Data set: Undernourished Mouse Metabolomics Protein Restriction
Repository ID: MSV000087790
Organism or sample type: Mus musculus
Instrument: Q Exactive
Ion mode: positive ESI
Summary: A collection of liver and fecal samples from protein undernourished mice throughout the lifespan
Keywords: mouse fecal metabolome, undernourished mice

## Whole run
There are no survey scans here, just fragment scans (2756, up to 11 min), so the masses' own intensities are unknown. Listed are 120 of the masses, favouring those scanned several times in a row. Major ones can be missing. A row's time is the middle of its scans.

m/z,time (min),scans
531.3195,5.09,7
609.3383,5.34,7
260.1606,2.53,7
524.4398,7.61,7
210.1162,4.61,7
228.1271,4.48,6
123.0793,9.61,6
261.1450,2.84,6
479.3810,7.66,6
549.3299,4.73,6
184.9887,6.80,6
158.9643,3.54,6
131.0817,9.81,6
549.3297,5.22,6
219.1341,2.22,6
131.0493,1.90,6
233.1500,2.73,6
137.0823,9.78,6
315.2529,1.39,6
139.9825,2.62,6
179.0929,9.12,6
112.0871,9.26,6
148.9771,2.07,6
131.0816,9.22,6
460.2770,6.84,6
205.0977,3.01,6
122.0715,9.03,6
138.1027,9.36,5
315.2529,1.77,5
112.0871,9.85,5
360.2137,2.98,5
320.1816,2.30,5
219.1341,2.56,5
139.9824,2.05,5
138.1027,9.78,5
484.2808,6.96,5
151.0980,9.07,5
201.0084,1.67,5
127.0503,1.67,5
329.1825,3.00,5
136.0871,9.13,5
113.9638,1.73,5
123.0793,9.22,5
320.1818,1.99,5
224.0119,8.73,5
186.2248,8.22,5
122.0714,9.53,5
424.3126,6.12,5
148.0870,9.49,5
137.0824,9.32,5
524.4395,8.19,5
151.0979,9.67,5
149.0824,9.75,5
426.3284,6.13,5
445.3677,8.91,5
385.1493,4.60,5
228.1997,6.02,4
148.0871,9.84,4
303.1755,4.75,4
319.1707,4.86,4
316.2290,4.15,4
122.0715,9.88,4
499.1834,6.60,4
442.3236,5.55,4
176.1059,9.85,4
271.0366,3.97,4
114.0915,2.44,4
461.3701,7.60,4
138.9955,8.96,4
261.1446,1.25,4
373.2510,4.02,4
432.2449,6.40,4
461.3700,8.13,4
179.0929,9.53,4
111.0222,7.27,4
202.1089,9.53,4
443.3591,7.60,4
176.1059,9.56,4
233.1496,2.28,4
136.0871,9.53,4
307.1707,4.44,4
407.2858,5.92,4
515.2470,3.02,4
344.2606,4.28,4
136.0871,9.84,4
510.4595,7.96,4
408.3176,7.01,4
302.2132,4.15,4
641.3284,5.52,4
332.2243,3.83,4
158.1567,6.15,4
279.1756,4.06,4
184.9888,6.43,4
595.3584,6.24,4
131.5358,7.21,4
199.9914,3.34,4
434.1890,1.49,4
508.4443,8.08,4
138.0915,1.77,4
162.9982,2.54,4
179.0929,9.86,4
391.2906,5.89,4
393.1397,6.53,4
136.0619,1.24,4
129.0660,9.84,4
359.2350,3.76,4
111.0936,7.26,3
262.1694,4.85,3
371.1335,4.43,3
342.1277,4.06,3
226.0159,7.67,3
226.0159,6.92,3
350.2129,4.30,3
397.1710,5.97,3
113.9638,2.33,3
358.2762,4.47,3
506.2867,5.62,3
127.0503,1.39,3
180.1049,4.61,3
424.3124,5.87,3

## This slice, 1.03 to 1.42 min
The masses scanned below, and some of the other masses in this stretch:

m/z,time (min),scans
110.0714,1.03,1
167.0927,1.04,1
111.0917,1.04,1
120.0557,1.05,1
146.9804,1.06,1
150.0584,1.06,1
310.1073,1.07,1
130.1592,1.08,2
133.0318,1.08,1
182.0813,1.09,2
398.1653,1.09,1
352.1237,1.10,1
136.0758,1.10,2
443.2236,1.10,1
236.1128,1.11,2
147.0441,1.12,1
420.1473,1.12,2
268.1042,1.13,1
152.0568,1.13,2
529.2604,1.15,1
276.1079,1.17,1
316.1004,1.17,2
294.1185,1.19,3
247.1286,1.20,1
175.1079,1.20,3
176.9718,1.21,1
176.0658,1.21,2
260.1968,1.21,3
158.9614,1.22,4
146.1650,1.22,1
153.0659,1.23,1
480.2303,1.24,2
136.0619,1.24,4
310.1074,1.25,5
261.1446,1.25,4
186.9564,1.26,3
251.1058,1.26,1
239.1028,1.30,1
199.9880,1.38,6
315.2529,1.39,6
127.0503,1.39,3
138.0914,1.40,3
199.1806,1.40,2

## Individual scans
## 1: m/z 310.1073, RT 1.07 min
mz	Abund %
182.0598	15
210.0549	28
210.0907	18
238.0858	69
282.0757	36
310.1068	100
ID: Tentative composition C18H16NO4+. (p = 0.58).
Annotated peaks:
m/z 182.0598 C12H8NO+
m/z 210.0549 C13H8NO2+
m/z 210.0907 C14H12NO+
m/z 238.0858 C15H12NO2+
m/z 282.0757 C16H12NO4+
m/z 310.1068 precursor

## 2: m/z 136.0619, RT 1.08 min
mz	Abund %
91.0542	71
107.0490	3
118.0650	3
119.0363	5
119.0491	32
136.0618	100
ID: The ion is C5H6N5+.

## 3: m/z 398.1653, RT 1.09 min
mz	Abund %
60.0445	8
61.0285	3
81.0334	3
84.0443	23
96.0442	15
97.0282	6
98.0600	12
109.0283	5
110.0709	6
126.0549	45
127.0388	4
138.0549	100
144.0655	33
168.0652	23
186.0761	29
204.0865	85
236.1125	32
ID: Tentatively COC1C(O)C(CO)OC(OC2C(O)C(CO)OC(O)C2NC(C)=O)C1O or a related isomer (C15H27NO11, [M+H]+). (p = 0.52). Likely class: Organooxygen compounds.
Annotated peaks:
m/z 60.0445 C2H6NO+
m/z 84.0443 C4H6NO+
m/z 96.0442 C5H6NO+
m/z 97.0282 C5H5O2+
m/z 98.0600 C5H8NO+
m/z 109.0283 C6H5O2+
m/z 126.0549 C6H8NO2+
m/z 138.0549 C7H8NO2+
m/z 144.0655 C6H10NO3+
m/z 168.0652 C8H10NO3+
m/z 186.0761 C8H12NO4+
m/z 204.0865 C8H14NO5+
m/z 236.1125 C9H18NO6+

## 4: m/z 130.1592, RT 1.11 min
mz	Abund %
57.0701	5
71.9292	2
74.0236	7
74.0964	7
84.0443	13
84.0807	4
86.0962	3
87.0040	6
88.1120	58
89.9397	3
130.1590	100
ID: Tentative composition C8H20N+. (p = 0.78).
Annotated peaks:
m/z 57.0701 C4H9+
m/z 74.0964 C4H12N+
m/z 86.0962 C5H12N+
m/z 88.1120 C5H14N+
m/z 130.1590 precursor

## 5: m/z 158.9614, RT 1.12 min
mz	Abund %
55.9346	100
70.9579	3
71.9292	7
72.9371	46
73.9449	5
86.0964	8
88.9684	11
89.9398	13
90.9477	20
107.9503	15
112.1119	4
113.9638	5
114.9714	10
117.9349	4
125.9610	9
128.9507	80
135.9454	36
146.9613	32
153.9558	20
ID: Reads as salt cluster ion. (p = 0.80)

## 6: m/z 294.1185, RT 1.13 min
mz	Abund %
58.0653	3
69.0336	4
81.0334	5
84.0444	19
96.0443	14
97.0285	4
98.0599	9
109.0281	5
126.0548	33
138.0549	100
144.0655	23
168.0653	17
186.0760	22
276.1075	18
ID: [M+H]+, C11H19NO8, CC(=O)NC1C(O)OC(CO)C(O)C1OC(C)C(=O)O, N-Acetylmuramic Acid [level 2].
Annotated peaks:
m/z 81.0334 C5H5O+
m/z 84.0444 C4H6NO+
m/z 96.0443 C5H6NO+
m/z 97.0285 C5H5O2+
m/z 98.0599 C5H8NO+
m/z 109.0281 C6H5O2+
m/z 126.0548 C6H8NO2+
m/z 138.0549 C7H8NO2+
m/z 144.0655 C6H10NO3+
m/z 168.0653 C8H10NO3+
m/z 186.0760 C8H12NO4+
m/z 276.1075 C11H18NO7+

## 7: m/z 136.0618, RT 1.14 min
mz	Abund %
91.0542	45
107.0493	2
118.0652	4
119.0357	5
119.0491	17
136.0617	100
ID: The ion is C5H6N5+.

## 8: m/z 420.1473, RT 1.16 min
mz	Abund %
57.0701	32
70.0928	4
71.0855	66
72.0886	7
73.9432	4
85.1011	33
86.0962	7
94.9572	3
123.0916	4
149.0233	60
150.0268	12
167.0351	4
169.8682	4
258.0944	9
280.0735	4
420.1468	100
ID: Appears at about the same time as scan 3, and the two masses fit one molecule, C15H27NO11, as [M+H]+ there and [M+Na]+ here. Tentatively COC1C(O)C(CO)OC(OC2C(O)C(CO)OC(O)C2NC(C)=O)C1O or a related isomer (C15H27NO11, [M+Na]+). Another ion of the same compound would help confirm this. (p = 0.51).
Annotated peaks:
m/z 57.0701 C4H9+
m/z 71.0855 C5H11+
m/z 85.1011 C6H13+
m/z 86.0962 C5H12N+
m/z 149.0233 C8H5O3+
m/z 258.0944 C9H17NNaO6+
m/z 420.1468 precursor

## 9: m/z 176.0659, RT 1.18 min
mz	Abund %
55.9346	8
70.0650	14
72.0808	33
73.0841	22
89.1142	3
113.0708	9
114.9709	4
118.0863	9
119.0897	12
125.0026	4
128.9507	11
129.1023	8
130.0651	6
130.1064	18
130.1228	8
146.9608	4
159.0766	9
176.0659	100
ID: Tentative composition C5H10N3O4+. May be an in-source fragment.

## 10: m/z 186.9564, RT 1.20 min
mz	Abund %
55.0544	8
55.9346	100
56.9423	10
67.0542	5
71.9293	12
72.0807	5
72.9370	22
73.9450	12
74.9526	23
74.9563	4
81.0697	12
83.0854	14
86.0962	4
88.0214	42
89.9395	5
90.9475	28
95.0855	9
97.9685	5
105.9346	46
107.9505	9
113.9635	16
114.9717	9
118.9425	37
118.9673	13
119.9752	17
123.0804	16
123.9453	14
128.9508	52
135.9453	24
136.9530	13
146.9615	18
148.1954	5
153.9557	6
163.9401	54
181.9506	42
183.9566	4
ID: Reads as inorganic or metal-containing ion. (p = 0.80)

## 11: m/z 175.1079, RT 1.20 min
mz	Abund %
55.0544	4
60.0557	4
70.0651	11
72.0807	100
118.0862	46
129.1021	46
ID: [M+H]+ of C7H14N2O3; probably Gly-Val, CC(C)C(NC(=O)CN)C(=O)O or a near isomer. (p = 0.81).
Annotated peaks:
m/z 70.0651 C4H8N+
m/z 72.0807 C4H10N+
m/z 118.0862 C5H12NO2+
m/z 129.1021 C6H13N2O+

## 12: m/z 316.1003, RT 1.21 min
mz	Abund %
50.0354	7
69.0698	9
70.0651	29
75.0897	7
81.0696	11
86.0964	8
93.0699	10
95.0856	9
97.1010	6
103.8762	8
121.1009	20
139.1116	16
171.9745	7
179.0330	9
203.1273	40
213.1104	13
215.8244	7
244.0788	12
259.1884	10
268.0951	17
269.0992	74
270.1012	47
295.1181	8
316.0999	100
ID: Comes out with scan 6, and together they fit one molecule, C11H19NO8, as [M+H]+ there and [M+Na]+ here. That would make the ion C11H19NNaO8+.
Annotated peaks:
m/z 69.0698 C5H9+
m/z 70.0651 C4H8N+
m/z 81.0696 C6H9+
m/z 86.0964 C5H12N+
m/z 93.0699 C7H9+
m/z 95.0856 C7H11+
m/z 97.1010 C7H13+
m/z 121.1009 C9H13+
m/z 139.1116 C9H15O+
m/z 179.0330 C9H7O4+
m/z 203.1273 C10H19O4+
m/z 213.1104 C9H18NaO4+
m/z 244.0788 C8H15NNaO6+
m/z 316.0999 precursor

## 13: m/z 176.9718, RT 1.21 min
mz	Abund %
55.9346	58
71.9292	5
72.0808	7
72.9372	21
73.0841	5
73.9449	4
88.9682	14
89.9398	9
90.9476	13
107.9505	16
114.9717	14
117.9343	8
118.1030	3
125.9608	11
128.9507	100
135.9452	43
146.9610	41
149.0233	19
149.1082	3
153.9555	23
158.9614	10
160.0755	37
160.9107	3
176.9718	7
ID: Reads as inorganic or metal-containing ion. (p = 0.80)

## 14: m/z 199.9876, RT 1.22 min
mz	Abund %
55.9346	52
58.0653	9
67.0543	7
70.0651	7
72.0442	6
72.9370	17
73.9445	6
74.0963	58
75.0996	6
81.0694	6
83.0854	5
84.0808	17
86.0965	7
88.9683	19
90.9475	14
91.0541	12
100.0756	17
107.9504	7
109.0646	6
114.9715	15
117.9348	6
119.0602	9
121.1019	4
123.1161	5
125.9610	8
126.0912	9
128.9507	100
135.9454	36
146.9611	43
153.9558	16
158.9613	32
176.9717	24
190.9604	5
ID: Reads as inorganic or metal-containing ion. (p = 0.80)

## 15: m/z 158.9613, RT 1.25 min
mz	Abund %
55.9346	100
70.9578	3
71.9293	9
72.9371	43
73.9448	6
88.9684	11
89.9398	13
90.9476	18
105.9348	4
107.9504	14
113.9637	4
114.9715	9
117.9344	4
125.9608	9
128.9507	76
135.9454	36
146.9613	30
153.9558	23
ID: Reads as salt cluster ion. (p = 0.80)

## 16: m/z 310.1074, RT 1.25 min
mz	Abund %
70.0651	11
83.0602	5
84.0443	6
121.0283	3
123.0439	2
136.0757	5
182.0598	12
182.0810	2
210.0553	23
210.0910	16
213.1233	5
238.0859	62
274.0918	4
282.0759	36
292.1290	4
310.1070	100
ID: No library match. Ranked ion formulas (unconfirmed): C18H16NO4+ 0.85. Top candidate: [M+H]+ of C18H15NO4. Under C18H16NO4+: assigned ions: 282.0759 C16H12NO4+, 238.0859 C15H12NO2+, 210.0910 C14H12NO+, 210.0553 C13H8NO2+, 182.0598 C12H8NO+, 136.0757 C8H10NO+, 121.0283 C7H5O2+, 84.0443 C4H6NO+, 70.0651 C4H8N+. Precursor loses C2H4 to 282.0759.

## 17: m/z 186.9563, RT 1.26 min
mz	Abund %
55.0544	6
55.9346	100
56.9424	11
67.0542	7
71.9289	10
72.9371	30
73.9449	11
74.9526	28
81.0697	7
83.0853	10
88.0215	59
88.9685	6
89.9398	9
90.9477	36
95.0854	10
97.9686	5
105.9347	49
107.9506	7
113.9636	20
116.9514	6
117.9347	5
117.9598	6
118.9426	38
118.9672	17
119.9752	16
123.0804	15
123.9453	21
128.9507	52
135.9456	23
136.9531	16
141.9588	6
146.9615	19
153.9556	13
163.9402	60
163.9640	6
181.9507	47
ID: Reads as inorganic or metal-containing ion. (p = 0.80)

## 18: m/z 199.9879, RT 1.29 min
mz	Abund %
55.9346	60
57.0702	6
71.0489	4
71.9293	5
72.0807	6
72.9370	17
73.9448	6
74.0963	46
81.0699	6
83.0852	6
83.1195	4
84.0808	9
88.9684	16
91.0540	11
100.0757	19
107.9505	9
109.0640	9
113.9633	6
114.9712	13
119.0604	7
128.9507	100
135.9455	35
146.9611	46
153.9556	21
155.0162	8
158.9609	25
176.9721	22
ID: Reads as inorganic or metal-containing ion. (p = 0.80)

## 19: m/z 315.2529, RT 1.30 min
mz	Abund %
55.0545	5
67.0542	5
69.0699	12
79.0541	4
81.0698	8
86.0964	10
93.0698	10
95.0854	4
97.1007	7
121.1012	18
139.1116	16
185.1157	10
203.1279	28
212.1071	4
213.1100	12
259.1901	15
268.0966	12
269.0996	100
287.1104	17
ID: The ion is C18H35O4+. Much of the strong signal is not assigned to this ion.

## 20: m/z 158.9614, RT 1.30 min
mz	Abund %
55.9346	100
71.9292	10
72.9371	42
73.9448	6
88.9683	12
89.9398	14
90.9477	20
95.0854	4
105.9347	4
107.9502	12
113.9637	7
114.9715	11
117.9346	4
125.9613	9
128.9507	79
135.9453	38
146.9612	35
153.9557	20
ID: Reads as salt cluster ion. (p = 0.80)

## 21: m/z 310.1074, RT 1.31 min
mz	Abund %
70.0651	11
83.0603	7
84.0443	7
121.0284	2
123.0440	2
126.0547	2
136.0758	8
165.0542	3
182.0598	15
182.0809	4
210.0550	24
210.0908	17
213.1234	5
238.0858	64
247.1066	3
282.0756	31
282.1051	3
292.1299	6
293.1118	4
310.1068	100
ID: Tentative composition C18H16NO4+. A better scan would help confirm this. (p = 0.67).
Annotated peaks:
m/z 70.0651 C4H8N+
m/z 84.0443 C4H6NO+
m/z 136.0758 C8H10NO+
m/z 165.0542 C9H9O3+
m/z 182.0598 C12H8NO+
m/z 210.0550 C13H8NO2+
m/z 210.0908 C14H12NO+
m/z 238.0858 C15H12NO2+
m/z 282.0756 C16H12NO4+
m/z 310.1068 precursor

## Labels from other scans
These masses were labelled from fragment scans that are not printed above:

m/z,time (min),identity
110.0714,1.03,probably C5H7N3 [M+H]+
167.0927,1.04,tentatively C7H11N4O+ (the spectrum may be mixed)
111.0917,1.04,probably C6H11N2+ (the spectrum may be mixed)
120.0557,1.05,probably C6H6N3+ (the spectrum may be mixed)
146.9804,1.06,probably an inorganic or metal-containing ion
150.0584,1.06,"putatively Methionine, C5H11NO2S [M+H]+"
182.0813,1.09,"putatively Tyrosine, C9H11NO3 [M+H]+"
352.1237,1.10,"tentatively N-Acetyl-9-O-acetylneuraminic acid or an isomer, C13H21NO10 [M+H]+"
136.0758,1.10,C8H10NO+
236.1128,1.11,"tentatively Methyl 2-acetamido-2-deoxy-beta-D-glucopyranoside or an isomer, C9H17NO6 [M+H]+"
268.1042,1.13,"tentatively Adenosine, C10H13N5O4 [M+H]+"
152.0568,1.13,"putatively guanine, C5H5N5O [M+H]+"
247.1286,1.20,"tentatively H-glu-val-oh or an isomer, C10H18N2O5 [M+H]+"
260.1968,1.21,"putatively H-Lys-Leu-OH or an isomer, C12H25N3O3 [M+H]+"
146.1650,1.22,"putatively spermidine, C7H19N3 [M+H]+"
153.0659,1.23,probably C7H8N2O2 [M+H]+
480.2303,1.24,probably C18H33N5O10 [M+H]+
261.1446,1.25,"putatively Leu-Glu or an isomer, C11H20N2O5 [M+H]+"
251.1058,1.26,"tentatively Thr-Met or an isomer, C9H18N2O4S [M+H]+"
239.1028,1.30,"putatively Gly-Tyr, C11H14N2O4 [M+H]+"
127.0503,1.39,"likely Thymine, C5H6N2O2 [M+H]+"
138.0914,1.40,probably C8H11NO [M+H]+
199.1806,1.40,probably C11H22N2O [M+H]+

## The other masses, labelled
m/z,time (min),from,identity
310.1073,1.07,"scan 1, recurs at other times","tentatively C18H16NO4+ (perhaps background, or a peak's tail)"
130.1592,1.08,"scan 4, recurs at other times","tentatively C8H20N+ (perhaps background, or a peak's tail)"
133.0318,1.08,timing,probably [M+H-NH3]+ of the molecule that gives 150.0584 (putatively Methionine)
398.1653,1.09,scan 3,"tentatively COC1C(O)C(CO)OC(OC2C(O)C(CO)OC(O)C2NC(C)=O)C1O or an isomer, C15H27NO11 [M+H]+"
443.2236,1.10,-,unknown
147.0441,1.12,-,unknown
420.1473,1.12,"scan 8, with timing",probably [M+Na]+ of the molecule that gives 398.1653 (C15H27NO11)
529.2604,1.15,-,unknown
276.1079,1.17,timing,probably [M+H-H2O]+ of the molecule that gives 294.1185 (putatively N-Acetylmuramic Acid)
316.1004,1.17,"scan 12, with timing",probably [M+Na]+ of the molecule that gives 294.1185 (putatively N-Acetylmuramic Acid)
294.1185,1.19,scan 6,"putatively N-Acetylmuramic Acid, C11H19NO8 [M+H]+"
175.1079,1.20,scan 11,"likely Gly-Val or an isomer, C7H14N2O3 [M+H]+"
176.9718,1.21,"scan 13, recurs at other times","probably an inorganic or metal-containing ion (perhaps background, or a peak's tail)"
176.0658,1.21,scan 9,tentatively C5H10N3O4+
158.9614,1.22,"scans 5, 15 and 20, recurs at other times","probably a salt cluster ion (perhaps background, or a peak's tail)"
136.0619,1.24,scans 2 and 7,probably C5H6N5+
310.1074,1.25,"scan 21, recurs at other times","tentatively C18H16NO4+ (perhaps background, or a peak's tail)"
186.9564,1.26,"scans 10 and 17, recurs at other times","probably an inorganic or metal-containing ion (perhaps background, or a peak's tail)"
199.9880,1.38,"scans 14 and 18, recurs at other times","probably an inorganic or metal-containing ion (perhaps background, or a peak's tail)"
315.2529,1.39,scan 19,probably C18H35O4+ (the spectrum may be mixed)

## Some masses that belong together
- At 1.06 min, 2 masses probably come from one molecule, putatively Methionine (C5H11NO2S): 150.0584 [M+H]+ and 133.0318 [M+H-NH3]+.
- At 1.09 min, 2 masses probably come from one molecule, tentatively COC1C(O)C(CO)OC(OC2C(O)C(CO)OC(O)C2NC(C)=O)C1O or an isomer (C15H27NO11): 398.1653 [M+H]+ and 420.1473 [M+Na]+.
- At 1.19 min, 3 masses probably come from one molecule, putatively N-Acetylmuramic Acid (C11H19NO8): 294.1185 [M+H]+, 316.1004 [M+Na]+ and 276.1079 [M+H-H2O]+.